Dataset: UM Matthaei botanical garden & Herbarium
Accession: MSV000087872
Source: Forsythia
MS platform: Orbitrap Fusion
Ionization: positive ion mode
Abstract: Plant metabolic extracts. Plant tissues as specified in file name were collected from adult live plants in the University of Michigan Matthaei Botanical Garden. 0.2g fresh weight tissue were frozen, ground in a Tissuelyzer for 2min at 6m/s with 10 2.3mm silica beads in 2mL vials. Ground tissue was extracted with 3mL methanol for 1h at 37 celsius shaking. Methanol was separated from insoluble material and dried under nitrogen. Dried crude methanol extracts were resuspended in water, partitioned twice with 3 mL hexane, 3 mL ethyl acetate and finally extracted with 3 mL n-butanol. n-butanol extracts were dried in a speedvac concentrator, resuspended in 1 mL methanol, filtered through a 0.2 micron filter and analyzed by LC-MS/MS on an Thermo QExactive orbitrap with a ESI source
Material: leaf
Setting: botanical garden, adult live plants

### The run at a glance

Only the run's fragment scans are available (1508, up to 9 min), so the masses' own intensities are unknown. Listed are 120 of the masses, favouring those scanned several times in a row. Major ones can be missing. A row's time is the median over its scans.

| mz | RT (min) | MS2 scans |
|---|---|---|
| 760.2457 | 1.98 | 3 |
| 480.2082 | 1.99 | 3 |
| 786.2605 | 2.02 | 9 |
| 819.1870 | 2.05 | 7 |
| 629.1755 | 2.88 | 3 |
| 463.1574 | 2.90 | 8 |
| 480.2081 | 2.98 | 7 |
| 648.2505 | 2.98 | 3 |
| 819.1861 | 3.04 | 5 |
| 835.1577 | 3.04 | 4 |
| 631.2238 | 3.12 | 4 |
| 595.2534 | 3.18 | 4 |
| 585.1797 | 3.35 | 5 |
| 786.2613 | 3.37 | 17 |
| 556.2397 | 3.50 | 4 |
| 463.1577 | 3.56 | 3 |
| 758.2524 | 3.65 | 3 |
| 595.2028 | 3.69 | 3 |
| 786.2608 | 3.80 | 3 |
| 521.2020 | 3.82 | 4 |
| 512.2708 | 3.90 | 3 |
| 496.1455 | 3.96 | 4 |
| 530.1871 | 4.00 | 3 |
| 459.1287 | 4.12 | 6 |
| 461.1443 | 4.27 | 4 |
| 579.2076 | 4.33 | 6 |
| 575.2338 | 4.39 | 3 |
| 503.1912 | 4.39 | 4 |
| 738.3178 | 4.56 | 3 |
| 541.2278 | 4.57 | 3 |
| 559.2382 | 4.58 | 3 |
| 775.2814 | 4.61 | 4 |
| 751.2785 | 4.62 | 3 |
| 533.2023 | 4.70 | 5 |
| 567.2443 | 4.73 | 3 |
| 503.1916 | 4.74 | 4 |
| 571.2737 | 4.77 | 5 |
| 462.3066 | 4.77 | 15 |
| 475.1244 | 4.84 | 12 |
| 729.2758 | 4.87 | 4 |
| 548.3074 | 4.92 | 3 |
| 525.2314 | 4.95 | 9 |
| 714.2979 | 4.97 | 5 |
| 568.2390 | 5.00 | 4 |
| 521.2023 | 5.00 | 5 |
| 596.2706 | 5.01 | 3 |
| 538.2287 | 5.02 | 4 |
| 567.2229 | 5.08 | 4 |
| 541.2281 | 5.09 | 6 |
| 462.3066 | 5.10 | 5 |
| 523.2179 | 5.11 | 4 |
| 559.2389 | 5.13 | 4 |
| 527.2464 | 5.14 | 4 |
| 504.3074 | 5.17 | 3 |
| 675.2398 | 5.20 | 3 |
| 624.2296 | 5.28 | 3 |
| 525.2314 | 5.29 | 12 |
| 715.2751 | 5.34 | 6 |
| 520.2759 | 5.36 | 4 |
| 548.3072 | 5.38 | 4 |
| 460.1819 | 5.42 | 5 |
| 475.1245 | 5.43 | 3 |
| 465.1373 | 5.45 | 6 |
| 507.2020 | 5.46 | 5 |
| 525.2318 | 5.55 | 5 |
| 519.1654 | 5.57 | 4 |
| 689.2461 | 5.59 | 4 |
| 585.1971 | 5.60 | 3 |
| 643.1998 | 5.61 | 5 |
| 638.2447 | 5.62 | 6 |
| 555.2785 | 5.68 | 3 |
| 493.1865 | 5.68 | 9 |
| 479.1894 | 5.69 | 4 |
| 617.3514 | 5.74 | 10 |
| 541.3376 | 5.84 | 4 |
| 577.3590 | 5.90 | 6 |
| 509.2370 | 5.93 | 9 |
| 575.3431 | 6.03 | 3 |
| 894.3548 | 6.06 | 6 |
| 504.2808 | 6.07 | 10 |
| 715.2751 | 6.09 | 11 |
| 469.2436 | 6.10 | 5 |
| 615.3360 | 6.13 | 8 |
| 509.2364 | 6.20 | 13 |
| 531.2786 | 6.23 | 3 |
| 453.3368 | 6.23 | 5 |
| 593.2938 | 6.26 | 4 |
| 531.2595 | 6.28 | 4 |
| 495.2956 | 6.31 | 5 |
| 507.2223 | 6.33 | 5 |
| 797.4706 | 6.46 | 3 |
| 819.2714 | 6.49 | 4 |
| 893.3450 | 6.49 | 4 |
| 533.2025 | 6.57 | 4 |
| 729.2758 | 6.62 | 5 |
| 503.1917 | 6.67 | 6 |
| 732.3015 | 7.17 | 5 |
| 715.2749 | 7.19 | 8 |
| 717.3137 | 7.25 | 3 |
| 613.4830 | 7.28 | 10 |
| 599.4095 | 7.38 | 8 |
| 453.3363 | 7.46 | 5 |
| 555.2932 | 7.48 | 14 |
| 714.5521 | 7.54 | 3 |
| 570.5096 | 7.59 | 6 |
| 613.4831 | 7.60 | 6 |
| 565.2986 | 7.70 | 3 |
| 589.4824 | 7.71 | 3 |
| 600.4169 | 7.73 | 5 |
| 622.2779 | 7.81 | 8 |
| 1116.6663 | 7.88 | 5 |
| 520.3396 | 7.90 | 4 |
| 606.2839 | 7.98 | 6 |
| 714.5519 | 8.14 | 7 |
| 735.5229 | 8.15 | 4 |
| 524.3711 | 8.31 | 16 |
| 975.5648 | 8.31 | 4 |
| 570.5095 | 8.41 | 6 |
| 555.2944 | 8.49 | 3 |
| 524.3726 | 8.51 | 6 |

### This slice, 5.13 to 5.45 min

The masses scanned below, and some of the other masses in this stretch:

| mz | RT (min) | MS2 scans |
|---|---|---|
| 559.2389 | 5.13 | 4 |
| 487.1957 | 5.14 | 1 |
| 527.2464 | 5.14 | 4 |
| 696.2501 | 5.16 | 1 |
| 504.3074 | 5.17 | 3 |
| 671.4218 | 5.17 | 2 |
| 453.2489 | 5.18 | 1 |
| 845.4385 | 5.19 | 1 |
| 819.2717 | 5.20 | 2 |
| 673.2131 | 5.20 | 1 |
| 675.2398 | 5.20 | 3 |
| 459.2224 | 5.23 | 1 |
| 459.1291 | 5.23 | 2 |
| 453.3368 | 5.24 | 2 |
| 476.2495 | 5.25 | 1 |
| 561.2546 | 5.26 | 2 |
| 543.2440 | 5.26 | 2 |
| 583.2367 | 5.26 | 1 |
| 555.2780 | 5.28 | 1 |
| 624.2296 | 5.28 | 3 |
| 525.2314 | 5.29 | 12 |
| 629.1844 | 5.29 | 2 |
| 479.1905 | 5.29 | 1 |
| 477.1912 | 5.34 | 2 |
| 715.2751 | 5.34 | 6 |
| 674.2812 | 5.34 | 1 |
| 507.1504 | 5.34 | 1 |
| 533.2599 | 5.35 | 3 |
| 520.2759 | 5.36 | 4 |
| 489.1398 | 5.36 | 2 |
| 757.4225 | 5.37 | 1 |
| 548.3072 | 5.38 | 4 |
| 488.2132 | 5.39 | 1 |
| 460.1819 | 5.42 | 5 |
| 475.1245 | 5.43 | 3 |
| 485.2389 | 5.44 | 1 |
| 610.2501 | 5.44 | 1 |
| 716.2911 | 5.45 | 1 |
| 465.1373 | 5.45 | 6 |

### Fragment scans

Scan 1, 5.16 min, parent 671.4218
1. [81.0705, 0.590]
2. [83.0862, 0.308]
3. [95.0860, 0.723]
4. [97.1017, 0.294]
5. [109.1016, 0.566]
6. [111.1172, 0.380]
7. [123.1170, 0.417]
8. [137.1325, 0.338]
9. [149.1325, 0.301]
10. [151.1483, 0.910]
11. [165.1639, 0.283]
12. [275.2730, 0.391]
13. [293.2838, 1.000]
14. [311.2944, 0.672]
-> Ion formula C32H63O14+; adduct and structure open. (p = 0.96).
Fragment ions: 311.2944 C20H39O2+; 293.2838 C20H37O+; 165.1639 C12H21+; 151.1483 C11H19+; 149.1325 C11H17+; 137.1325 C10H17+; 123.1170 C9H15+; 111.1172 C8H15+; 109.1016 C8H13+; 97.1017 C7H13+; 95.0860 C7H11+; 83.0862 C6H11+; 81.0705 C6H9+

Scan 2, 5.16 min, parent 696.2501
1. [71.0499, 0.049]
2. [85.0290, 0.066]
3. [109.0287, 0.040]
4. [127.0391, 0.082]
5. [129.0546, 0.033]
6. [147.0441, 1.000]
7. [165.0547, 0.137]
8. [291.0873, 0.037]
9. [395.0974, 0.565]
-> C32H42NO16+; most likely C32H38O16 as [M+NH4]+. No structure assigned. (p = 0.99). Class: Cinnamic acids and derivatives.
Fragment ions: 395.0974 C18H19O10+; 165.0547 C9H9O3+; 147.0441 C9H7O2+; 127.0391 C6H7O3+; 109.0287 C6H5O2+; 85.0290 C4H5O2+; 71.0499 C4H7O+

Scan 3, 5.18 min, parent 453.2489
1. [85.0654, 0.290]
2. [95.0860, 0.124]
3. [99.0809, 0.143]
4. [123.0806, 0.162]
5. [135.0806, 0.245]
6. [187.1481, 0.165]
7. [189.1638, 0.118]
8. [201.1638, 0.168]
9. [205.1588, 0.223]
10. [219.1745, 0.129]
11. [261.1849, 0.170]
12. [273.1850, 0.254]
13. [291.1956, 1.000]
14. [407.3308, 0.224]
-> Tentative composition C24H37O8+. (p = 0.84).
Fragment ions: 291.1956 C18H27O3+; 273.1850 C18H25O2+; 261.1849 C17H25O2+; 219.1745 C15H23O+; 205.1588 C14H21O+; 201.1638 C15H21+; 189.1638 C14H21+; 187.1481 C14H19+; 135.0806 C9H11O+; 123.0806 C8H11O+; 99.0809 C6H11O+; 95.0860 C7H11+; 85.0654 C5H9O+

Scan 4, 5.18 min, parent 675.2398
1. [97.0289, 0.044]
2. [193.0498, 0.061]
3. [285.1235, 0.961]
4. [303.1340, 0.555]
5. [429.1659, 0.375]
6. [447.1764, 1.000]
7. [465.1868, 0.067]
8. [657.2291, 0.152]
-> Tentative composition C32H39N2O14+. (p = 0.51).
Fragment ions: 657.2291 C32H37N2O13+; 465.1868 C22H29N2O9+; 447.1764 C22H27N2O8+; 429.1659 C22H25N2O7+; 303.1340 C16H19N2O4+; 285.1235 C16H17N2O3+; 193.0498 C10H9O4+; 97.0289 C5H5O2+

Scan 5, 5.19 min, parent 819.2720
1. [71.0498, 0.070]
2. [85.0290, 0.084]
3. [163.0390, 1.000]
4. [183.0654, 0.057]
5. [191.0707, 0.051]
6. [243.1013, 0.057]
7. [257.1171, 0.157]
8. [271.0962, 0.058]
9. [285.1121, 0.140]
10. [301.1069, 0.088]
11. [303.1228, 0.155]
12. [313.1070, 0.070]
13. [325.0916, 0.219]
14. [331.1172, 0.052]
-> Low-mass fragments fit 85.0290 C4H5O2+, 71.0498 C4H7O+. No formula scored well. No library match.

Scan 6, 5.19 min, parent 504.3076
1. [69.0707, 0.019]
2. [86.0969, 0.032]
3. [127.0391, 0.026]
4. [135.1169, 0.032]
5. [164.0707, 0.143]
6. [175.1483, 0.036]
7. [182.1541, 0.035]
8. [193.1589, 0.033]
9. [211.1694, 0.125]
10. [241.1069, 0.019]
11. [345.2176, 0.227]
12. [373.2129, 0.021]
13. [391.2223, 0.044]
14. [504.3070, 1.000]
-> C27H42N3O6+; most likely C27H41N3O6 as [M+H]+. No structure assigned. (p = 0.74).
Fragment ions: 504.3070 C27H42N3O6+ precursor; 373.2129 C21H29N2O4+; 345.2176 C20H29N2O3+; 241.1069 C12H17O5+; 211.1694 C13H23O2+; 193.1589 C13H21O+; 182.1541 C11H20NO+; 175.1483 C13H19+; 164.0707 C9H10NO2+; 135.1169 C10H15+; 127.0391 C6H7O3+; 86.0969 C5H12N+; 69.0707 C5H9+

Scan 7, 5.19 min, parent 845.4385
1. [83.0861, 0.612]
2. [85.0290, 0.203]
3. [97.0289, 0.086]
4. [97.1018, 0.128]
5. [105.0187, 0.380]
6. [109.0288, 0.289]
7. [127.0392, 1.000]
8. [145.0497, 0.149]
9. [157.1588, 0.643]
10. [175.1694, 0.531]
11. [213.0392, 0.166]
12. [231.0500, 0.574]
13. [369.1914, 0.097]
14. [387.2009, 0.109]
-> Tentative composition C38H69O20+. (p = 0.51).
Fragment ions: 369.1914 C19H29O7+; 231.0500 C9H11O7+; 213.0392 C9H9O6+; 175.1694 C10H23O2+; 157.1588 C10H21O+; 145.0497 C6H9O4+; 127.0392 C6H7O3+; 109.0288 C6H5O2+; 105.0187 C3H5O4+; 97.1018 C7H13+; 97.0289 C5H5O2+; 85.0290 C4H5O2+; 83.0861 C6H11+

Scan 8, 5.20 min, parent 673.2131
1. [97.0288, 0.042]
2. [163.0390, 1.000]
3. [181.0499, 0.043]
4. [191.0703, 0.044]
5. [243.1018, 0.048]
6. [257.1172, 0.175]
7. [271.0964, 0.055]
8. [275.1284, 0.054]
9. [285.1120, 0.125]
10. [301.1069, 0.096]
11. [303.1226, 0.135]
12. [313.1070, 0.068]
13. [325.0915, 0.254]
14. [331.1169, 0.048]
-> Tentative composition C33H37O15+. (p = 0.81).
Fragment ions: 325.0915 C15H17O8+; 313.1070 C18H17O5+; 303.1226 C17H19O5+; 301.1069 C17H17O5+; 285.1120 C17H17O4+; 275.1284 C16H19O4+; 271.0964 C16H15O4+; 257.1172 C16H17O3+; 243.1018 C15H15O3+; 191.0703 C11H11O3+; 181.0499 C9H9O4+; 163.0390 C9H7O3+; 97.0288 C5H5O2+

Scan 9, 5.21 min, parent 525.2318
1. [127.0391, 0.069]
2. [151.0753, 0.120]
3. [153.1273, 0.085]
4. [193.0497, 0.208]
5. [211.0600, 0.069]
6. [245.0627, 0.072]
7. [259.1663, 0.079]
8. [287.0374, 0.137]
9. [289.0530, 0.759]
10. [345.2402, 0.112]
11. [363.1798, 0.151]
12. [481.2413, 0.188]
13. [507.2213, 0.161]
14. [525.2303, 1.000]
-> C24H38NaO11+; most likely C24H38O11 as [M+Na]+. No structure assigned. A better scan would help confirm this. (p = 0.86).
Fragment ions: 525.2303 C24H38NaO11+ precursor; 507.2213 C24H36NaO10+; 481.2413 C23H38NaO9+; 363.1798 C18H28NaO6+; 345.2402 C20H34NaO3+; 289.0530 C9H14NaO9+; 287.0374 C9H12NaO9+; 211.0600 C10H11O5+; 193.0497 C10H9O4+; 153.1273 C10H17O+; 151.0753 C9H11O2+; 127.0391 C6H7O3+

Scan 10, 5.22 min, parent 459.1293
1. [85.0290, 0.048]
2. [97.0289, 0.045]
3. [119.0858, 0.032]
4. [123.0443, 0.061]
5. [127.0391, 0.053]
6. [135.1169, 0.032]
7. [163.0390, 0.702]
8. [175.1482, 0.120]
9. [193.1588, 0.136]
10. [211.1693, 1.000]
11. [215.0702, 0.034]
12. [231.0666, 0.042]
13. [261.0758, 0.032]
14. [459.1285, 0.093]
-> Tentative composition C23H23O10+.

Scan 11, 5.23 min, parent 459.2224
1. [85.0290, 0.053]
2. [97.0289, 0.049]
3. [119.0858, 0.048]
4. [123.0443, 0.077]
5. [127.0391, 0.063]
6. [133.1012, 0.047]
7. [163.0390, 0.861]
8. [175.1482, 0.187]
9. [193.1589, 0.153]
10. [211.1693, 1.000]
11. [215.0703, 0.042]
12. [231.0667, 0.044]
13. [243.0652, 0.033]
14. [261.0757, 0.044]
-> C22H35O10+; most likely C22H34O10 as [M+H]+. No structure assigned. (p = 0.83).
Fragment ions: 231.0667 C13H11O4+; 215.0703 C13H11O3+; 211.1693 C13H23O2+; 193.1589 C13H21O+; 175.1482 C13H19+; 163.0390 C9H7O3+; 133.1012 C10H13+; 127.0391 C6H7O3+; 123.0443 C7H7O2+; 119.0858 C9H11+; 97.0289 C5H5O2+; 85.0290 C4H5O2+
Chance of each structure for C22H34O10 [M+H]+: CC1=CC(=O)CC(C)(C)C1CCC(C)OC1OC(COC(=O)CC(=O)O)C(O)C(O)C1O: 15%; CC1=C(CCC(C)OC2OC(COC(=O)CC(=O)O)C(O)C(O)C2O)C(C)(C)CCC1=O (in silico): 5%; other: 80%

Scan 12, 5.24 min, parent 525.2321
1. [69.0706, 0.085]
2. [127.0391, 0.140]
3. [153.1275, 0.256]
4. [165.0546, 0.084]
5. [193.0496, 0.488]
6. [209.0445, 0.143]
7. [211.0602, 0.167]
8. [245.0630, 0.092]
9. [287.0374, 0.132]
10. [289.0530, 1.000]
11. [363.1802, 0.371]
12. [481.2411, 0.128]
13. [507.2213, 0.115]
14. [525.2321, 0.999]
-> C24H38NaO11+; most likely C24H38O11 as [M+Na]+. No structure assigned. A better scan would help confirm this. (p = 0.76).
Fragment ions: 525.2321 C24H38NaO11+ precursor; 507.2213 C24H36NaO10+; 481.2411 C23H38NaO9+; 289.0530 C9H14NaO9+; 287.0374 C9H12NaO9+; 245.0630 C8H14NaO7+; 211.0602 C10H11O5+; 209.0445 C10H9O5+; 193.0496 C10H9O4+; 165.0546 C9H9O3+; 153.1275 C10H17O+; 127.0391 C6H7O3+; 69.0706 C5H9+

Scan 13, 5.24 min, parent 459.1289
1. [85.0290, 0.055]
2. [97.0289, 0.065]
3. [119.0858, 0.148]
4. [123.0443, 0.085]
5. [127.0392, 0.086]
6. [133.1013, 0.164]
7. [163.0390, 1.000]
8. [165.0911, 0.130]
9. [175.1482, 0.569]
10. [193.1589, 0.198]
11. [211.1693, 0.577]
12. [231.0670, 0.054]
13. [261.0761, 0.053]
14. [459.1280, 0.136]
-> Tentative composition C23H23O10+. (p = 0.79).
Fragment ions: 459.1280 C23H23O10+ precursor; 261.0761 C14H13O5+; 165.0911 C10H13O2+; 163.0390 C9H7O3+; 133.1013 C10H13+; 127.0392 C6H7O3+; 123.0443 C7H7O2+; 119.0858 C9H11+; 97.0289 C5H5O2+; 85.0290 C4H5O2+

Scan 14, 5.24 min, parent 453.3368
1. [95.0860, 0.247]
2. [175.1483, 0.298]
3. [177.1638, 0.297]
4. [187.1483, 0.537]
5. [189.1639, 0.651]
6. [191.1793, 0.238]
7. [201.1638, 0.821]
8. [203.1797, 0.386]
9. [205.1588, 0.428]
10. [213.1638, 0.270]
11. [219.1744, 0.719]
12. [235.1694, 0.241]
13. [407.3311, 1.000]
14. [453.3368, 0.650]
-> Ion formula C30H45O3+; adduct and structure open. (p = 1.00). Class: Prenol lipids.
Fragment ions: 453.3368 C30H45O3+ precursor; 407.3311 C29H43O+; 235.1694 C15H23O2+; 219.1744 C15H23O+; 213.1638 C16H21+; 205.1588 C14H21O+; 203.1797 C15H23+; 201.1638 C15H21+; 191.1793 C14H23+; 189.1639 C14H21+; 187.1483 C14H19+; 177.1638 C13H21+; 175.1483 C13H19+; 95.0860 C7H11+

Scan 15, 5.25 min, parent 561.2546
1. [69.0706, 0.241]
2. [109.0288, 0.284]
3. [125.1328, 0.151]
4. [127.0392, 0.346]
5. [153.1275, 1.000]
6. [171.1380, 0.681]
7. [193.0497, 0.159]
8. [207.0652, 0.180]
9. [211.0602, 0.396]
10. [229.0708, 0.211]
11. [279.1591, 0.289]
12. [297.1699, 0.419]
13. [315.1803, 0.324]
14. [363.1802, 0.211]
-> C26H41O13+; most likely C26H40O13 as [M+H]+. No structure assigned. (p = 0.94).
Fragment ions: 363.1802 C20H27O6+; 315.1803 C16H27O6+; 297.1699 C16H25O5+; 279.1591 C16H23O4+; 229.0708 C10H13O6+; 211.0602 C10H11O5+; 207.0652 C11H11O4+; 193.0497 C10H9O4+; 171.1380 C10H19O2+; 153.1275 C10H17O+; 127.0392 C6H7O3+; 125.1328 C9H17+; 109.0288 C6H5O2+; 69.0706 C5H9+

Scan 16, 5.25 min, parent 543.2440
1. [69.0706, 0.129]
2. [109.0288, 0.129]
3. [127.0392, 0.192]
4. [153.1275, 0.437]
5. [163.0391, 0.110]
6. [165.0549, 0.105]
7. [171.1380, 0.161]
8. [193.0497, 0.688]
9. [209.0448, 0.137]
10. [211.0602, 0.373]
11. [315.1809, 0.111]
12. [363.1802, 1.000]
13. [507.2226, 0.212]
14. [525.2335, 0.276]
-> Comes out with scan 15, and the two masses fit one molecule, C26H40O13, as [M+H]+ there and [M+H-H2O]+ here. That would make the ion C26H39O12+.
Fragment ions: 525.2335 C26H37O11+; 507.2226 C26H35O10+; 363.1802 C20H27O6+; 315.1809 C16H27O6+; 211.0602 C10H11O5+; 209.0448 C10H9O5+; 193.0497 C10H9O4+; 171.1380 C10H19O2+; 165.0549 C9H9O3+; 163.0391 C9H7O3+; 153.1275 C10H17O+; 127.0392 C6H7O3+; 109.0288 C6H5O2+; 69.0706 C5H9+

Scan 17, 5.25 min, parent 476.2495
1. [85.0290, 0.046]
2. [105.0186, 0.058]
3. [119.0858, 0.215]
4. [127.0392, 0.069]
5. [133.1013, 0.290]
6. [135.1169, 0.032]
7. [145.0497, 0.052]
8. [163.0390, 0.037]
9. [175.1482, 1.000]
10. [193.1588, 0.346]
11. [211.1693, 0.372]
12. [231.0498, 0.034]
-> Elutes with scan 11, and together they fit one molecule, C22H34O10, as [M+H]+ there and [M+NH4]+ here. That would make the ion C22H38NO10+.
Fragment ions: 211.1693 C13H23O2+; 193.1588 C13H21O+; 175.1482 C13H19+; 145.0497 C6H9O4+; 133.1013 C10H13+; 127.0392 C6H7O3+; 119.0858 C9H11+; 105.0186 C3H5O4+; 85.0290 C4H5O2+
Chance of each structure for C22H34O10 [M+NH4]+: CC1=CC(=O)CC(C)(C)C1CCC(C)OC1OC(COC(=O)CC(=O)O)C(O)C(O)C1O: 38%; CC(=O)CCC1=C(C)CC(OC2OC(COC(=O)CC(=O)O)C(O)C(O)C2O)CC1(C)C (in silico): 4%; other: 58%

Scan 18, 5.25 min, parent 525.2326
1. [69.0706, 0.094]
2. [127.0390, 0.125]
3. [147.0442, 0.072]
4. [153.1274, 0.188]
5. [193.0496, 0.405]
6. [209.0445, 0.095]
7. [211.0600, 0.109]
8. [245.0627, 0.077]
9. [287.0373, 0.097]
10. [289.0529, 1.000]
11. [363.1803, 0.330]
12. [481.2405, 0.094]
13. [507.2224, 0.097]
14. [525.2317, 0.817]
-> C24H38NaO11+; most likely C24H38O11 as [M+Na]+. No structure assigned. A better scan would help confirm this. (p = 0.80).
Fragment ions: 525.2317 C24H38NaO11+ precursor; 507.2224 C24H36NaO10+; 481.2405 C23H38NaO9+; 289.0529 C9H14NaO9+; 287.0373 C9H12NaO9+; 211.0600 C10H11O5+; 209.0445 C10H9O5+; 193.0496 C10H9O4+; 153.1274 C10H17O+; 147.0442 C9H7O2+; 127.0390 C6H7O3+; 69.0706 C5H9+

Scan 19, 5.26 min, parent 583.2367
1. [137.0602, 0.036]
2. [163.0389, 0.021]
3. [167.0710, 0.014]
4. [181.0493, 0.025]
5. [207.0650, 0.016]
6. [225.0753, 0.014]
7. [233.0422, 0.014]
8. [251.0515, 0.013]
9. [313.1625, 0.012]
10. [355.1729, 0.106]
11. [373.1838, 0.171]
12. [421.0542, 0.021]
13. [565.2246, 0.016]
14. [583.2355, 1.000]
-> Appears at about the same time as scan 15, and together they fit one molecule, C26H40O13, as [M+H]+ there and [M+Na]+ here. That would make the ion C26H40NaO13+.
Fragment ions: 583.2355 C26H40NaO13+ precursor; 373.1838 C16H30NaO8+; 355.1729 C16H28NaO7+; 313.1625 C14H26NaO6+; 233.0422 C10H10NaO5+; 207.0650 C11H11O4+; 181.0493 C9H9O4+; 167.0710 C9H11O3+; 163.0389 C9H7O3+; 137.0602 C8H9O2+

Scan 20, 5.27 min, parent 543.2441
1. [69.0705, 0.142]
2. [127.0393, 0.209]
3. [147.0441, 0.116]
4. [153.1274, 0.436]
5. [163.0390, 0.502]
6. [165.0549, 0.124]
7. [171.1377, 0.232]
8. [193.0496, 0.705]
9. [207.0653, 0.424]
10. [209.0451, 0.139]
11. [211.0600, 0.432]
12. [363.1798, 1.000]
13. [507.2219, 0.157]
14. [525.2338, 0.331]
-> Appears at about the same time as scan 15, and together they fit one molecule, C26H40O13, as [M+H]+ there and [M+H-H2O]+ here. The ion is then C26H39O12+.
Fragment ions: 525.2338 C26H37O11+; 211.0600 C10H11O5+; 209.0451 C10H9O5+; 207.0653 C11H11O4+; 193.0496 C10H9O4+; 171.1377 C10H19O2+; 165.0549 C9H9O3+; 163.0390 C9H7O3+; 153.1274 C10H17O+; 147.0441 C9H7O2+; 127.0393 C6H7O3+; 69.0705 C5H9+

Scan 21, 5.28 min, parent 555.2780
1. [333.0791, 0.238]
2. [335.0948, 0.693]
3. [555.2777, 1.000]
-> C26H44NaO11+; most likely C26H44O11 as [M+Na]+. No structure assigned. (p = 0.87).
Fragment ions: 555.2777 C26H44NaO11+ precursor; 335.0948 C11H20NaO10+; 333.0791 C11H18NaO10+

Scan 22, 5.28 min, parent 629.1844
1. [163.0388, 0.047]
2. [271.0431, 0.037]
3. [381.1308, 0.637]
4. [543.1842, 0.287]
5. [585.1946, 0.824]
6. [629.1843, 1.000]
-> C29H34NaO14+; most likely C29H34O14 as [M+Na]+. No structure assigned. (p = 0.94).
Fragment ions: 629.1843 C29H34NaO14+ precursor; 585.1946 C28H34NaO12+; 543.1842 C26H32NaO11+; 381.1308 C20H22NaO6+; 271.0431 C9H12NaO8+; 163.0388 C9H7O3+

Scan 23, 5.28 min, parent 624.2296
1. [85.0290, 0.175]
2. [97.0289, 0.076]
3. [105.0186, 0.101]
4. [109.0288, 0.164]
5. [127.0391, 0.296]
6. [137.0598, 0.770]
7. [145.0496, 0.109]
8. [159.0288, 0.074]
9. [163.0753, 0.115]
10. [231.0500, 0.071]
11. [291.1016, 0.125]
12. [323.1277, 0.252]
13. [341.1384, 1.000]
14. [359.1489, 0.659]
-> Appears at about the same time as scan 22, and the two masses fit one molecule, C29H34O14, as [M+Na]+ there and [M+NH4]+ here. The ion is then C29H38NO14+.
Fragment ions: 359.1489 C20H23O6+; 341.1384 C20H21O5+; 323.1277 C20H19O4+; 291.1016 C19H15O3+; 231.0500 C9H11O7+; 163.0753 C10H11O2+; 159.0288 C6H7O5+; 145.0496 C6H9O4+; 137.0598 C8H9O2+; 127.0391 C6H7O3+; 109.0288 C6H5O2+; 105.0186 C3H5O4+; 97.0289 C5H5O2+; 85.0290 C4H5O2+

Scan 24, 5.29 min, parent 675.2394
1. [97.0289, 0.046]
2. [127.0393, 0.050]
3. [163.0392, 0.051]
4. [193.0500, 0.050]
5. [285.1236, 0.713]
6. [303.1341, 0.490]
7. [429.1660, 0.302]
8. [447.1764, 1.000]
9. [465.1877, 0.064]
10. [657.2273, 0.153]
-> Tentative composition C32H39N2O14+. (p = 0.51).
Fragment ions: 465.1877 C22H29N2O9+; 447.1764 C22H27N2O8+; 429.1660 C22H25N2O7+; 303.1341 C16H19N2O4+; 285.1236 C16H17N2O3+; 193.0500 C10H9O4+; 163.0392 C9H7O3+; 127.0393 C6H7O3+; 97.0289 C5H5O2+

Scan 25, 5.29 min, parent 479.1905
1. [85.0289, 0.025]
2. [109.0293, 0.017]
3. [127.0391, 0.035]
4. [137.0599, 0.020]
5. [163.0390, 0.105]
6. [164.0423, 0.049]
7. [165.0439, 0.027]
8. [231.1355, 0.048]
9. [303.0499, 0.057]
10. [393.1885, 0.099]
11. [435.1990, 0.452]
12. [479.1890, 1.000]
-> C22H32NaO10+; most likely C22H32O10 as [M+Na]+. No structure assigned. (p = 0.89).
Fragment ions: 479.1890 C22H32NaO10+ precursor; 435.1990 C21H32NaO8+; 393.1885 C19H30NaO7+; 231.1355 C13H20NaO2+; 163.0390 C9H7O3+; 137.0599 C8H9O2+; 127.0391 C6H7O3+; 85.0289 C4H5O2+
Chance of each structure for C22H32O10 [M+Na]+: CC1=CC(=O)CC(C)(C)C1C=CC(C)OC1OC(COC(=O)CC(=O)O)C(O)C(O)C1O (in silico): 16%; other: 84%

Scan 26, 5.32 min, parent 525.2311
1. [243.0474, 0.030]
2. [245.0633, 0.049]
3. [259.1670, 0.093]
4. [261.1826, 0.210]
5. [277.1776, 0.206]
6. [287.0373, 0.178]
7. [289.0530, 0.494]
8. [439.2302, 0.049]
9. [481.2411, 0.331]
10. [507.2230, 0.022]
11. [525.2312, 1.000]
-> C24H38NaO11+; most likely C24H38O11 as [M+Na]+. No structure assigned. (p = 0.93).
Fragment ions: 525.2312 C24H38NaO11+ precursor; 507.2230 C24H36NaO10+; 481.2411 C23H38NaO9+; 439.2302 C21H36NaO8+; 289.0530 C9H14NaO9+; 287.0373 C9H12NaO9+; 277.1776 C15H26NaO3+; 261.1826 C15H26NaO2+; 259.1670 C15H24NaO2+; 245.0633 C8H14NaO7+; 243.0474 C8H12NaO7+

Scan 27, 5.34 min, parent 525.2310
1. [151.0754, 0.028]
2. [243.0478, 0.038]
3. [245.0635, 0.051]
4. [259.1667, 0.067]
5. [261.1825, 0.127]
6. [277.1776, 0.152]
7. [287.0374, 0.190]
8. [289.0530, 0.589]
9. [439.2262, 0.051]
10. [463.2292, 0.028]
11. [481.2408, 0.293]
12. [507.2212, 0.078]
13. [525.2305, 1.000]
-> C24H38NaO11+; most likely C24H38O11 as [M+Na]+. No structure assigned. (p = 0.93).
Fragment ions: 525.2305 C24H38NaO11+ precursor; 507.2212 C24H36NaO10+; 481.2408 C23H38NaO9+; 289.0530 C9H14NaO9+; 287.0374 C9H12NaO9+; 277.1776 C15H26NaO3+; 261.1825 C15H26NaO2+; 259.1667 C15H24NaO2+; 245.0635 C8H14NaO7+; 243.0478 C8H12NaO7+; 151.0754 C9H11O2+

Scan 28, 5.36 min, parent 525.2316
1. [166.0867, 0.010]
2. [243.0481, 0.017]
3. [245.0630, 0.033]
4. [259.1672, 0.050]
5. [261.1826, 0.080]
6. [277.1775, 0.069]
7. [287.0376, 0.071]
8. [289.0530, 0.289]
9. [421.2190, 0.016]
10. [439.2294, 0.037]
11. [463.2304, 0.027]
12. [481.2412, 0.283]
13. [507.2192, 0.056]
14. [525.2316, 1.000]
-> C24H38NaO11+; most likely C24H38O11 as [M+Na]+. No structure assigned. (p = 0.93).
Fragment ions: 525.2316 C24H38NaO11+ precursor; 481.2412 C23H38NaO9+; 463.2304 C23H36NaO8+; 289.0530 C9H14NaO9+; 287.0376 C9H12NaO9+; 277.1775 C15H26NaO3+; 261.1826 C15H26NaO2+; 259.1672 C15H24NaO2+; 245.0630 C8H14NaO7+; 243.0481 C8H12NaO7+

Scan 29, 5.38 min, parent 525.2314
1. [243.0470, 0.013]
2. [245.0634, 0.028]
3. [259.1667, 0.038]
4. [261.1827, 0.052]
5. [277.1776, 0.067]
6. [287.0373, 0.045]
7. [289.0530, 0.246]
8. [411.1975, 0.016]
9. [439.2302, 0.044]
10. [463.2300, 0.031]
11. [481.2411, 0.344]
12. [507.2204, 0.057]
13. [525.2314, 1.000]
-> C24H38NaO11+; most likely C24H38O11 as [M+Na]+. No structure assigned. (p = 0.92).
Fragment ions: 525.2314 C24H38NaO11+ precursor; 507.2204 C24H36NaO10+; 481.2411 C23H38NaO9+; 463.2300 C23H36NaO8+; 439.2302 C21H36NaO8+; 289.0530 C9H14NaO9+; 287.0373 C9H12NaO9+; 277.1776 C15H26NaO3+; 261.1827 C15H26NaO2+; 259.1667 C15H24NaO2+; 245.0634 C8H14NaO7+

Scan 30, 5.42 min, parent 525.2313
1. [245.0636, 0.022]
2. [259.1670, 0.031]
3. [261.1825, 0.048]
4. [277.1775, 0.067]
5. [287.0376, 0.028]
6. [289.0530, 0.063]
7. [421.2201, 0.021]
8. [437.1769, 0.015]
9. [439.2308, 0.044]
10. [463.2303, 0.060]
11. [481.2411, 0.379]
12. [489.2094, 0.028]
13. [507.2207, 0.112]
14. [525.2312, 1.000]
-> C24H38NaO11+; most likely C24H38O11 as [M+Na]+. No structure assigned. A better scan would help confirm this. (p = 0.91).
Fragment ions: 525.2312 C24H38NaO11+ precursor; 507.2207 C24H36NaO10+; 481.2411 C23H38NaO9+; 463.2303 C23H36NaO8+; 439.2308 C21H36NaO8+; 421.2201 C21H34NaO7+; 289.0530 C9H14NaO9+; 287.0376 C9H12NaO9+; 277.1775 C15H26NaO3+; 261.1825 C15H26NaO2+; 259.1670 C15H24NaO2+; 245.0636 C8H14NaO7+

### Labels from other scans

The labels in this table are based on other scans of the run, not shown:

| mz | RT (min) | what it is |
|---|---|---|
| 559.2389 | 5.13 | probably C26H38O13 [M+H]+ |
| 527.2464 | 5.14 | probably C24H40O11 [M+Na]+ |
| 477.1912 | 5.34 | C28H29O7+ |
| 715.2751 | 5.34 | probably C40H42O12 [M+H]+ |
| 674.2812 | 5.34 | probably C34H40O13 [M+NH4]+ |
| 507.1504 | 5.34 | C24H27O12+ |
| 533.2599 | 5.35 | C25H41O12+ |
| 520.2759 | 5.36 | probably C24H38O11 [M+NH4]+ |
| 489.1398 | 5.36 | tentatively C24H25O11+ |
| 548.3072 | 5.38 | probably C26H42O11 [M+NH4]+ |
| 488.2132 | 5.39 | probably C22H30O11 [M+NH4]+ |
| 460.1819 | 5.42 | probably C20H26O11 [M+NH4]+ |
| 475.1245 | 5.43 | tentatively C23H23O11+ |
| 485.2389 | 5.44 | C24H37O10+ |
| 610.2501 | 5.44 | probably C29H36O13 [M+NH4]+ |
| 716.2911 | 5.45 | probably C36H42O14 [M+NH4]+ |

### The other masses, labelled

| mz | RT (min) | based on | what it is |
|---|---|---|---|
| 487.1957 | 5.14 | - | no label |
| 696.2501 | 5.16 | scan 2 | probably C32H38O16 [M+NH4]+ |
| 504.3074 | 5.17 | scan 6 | probably C27H41N3O6 [M+H]+ |
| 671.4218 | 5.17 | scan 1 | C32H63O14+ |
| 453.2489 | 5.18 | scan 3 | tentatively C24H37O8+ |
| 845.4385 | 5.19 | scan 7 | tentatively C38H69O20+ |
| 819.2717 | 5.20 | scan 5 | no label |
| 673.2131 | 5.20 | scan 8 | tentatively C33H37O15+ |
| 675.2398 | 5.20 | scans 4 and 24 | tentatively C32H39N2O14+ |
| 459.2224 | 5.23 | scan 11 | probably C22H34O10 [M+H]+ |
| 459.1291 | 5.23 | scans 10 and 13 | tentatively C23H23O10+ |
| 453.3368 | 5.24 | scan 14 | C30H45O3+ |
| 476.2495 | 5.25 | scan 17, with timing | probably [M+NH4]+ of the molecule that gives 459.2224 (C22H34O10) |
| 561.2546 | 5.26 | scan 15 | probably C26H40O13 [M+H]+ |
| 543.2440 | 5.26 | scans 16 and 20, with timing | probably [M+H-H2O]+ of the molecule that gives 561.2546 (C26H40O13) |
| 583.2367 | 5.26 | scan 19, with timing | probably [M+Na]+ of the molecule that gives 561.2546 (C26H40O13) |
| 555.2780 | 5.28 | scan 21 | probably C26H44O11 [M+Na]+ |
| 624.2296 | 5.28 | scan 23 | probably C29H34O14 [M+NH4]+ |
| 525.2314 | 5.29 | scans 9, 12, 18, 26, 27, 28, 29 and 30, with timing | probably [M+Na]+ of the molecule that gives 520.2759 (C24H38O11) |
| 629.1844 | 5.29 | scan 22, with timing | probably [M+Na]+ of the molecule that gives 624.2296 (C29H34O14) |
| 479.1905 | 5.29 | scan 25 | probably C22H32O10 [M+Na]+ |
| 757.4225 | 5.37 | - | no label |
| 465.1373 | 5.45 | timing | probably [M+Na]+ of the molecule that gives 460.1819 (C20H26O11) |

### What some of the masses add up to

- At 5.23 min, 2 masses probably come from one molecule, C22H34O10: 459.2224 [M+H]+ and 476.2495 [M+NH4]+.
- At 5.26 min, 3 masses probably come from one molecule, C26H40O13: 561.2546 [M+H]+, 583.2367 [M+Na]+ and 543.2440 [M+H-H2O]+.
- At 5.28 min, 2 masses probably come from one molecule, C29H34O14: 624.2296 [M+NH4]+ and 629.1844 [M+Na]+.
- At 5.36 min, 2 masses probably come from one molecule, C24H38O11: 520.2759 [M+NH4]+ and 525.2314 [M+Na]+.
- At 5.42 min, 2 masses probably come from one molecule, C20H26O11: 460.1819 [M+NH4]+ and 465.1373 [M+Na]+.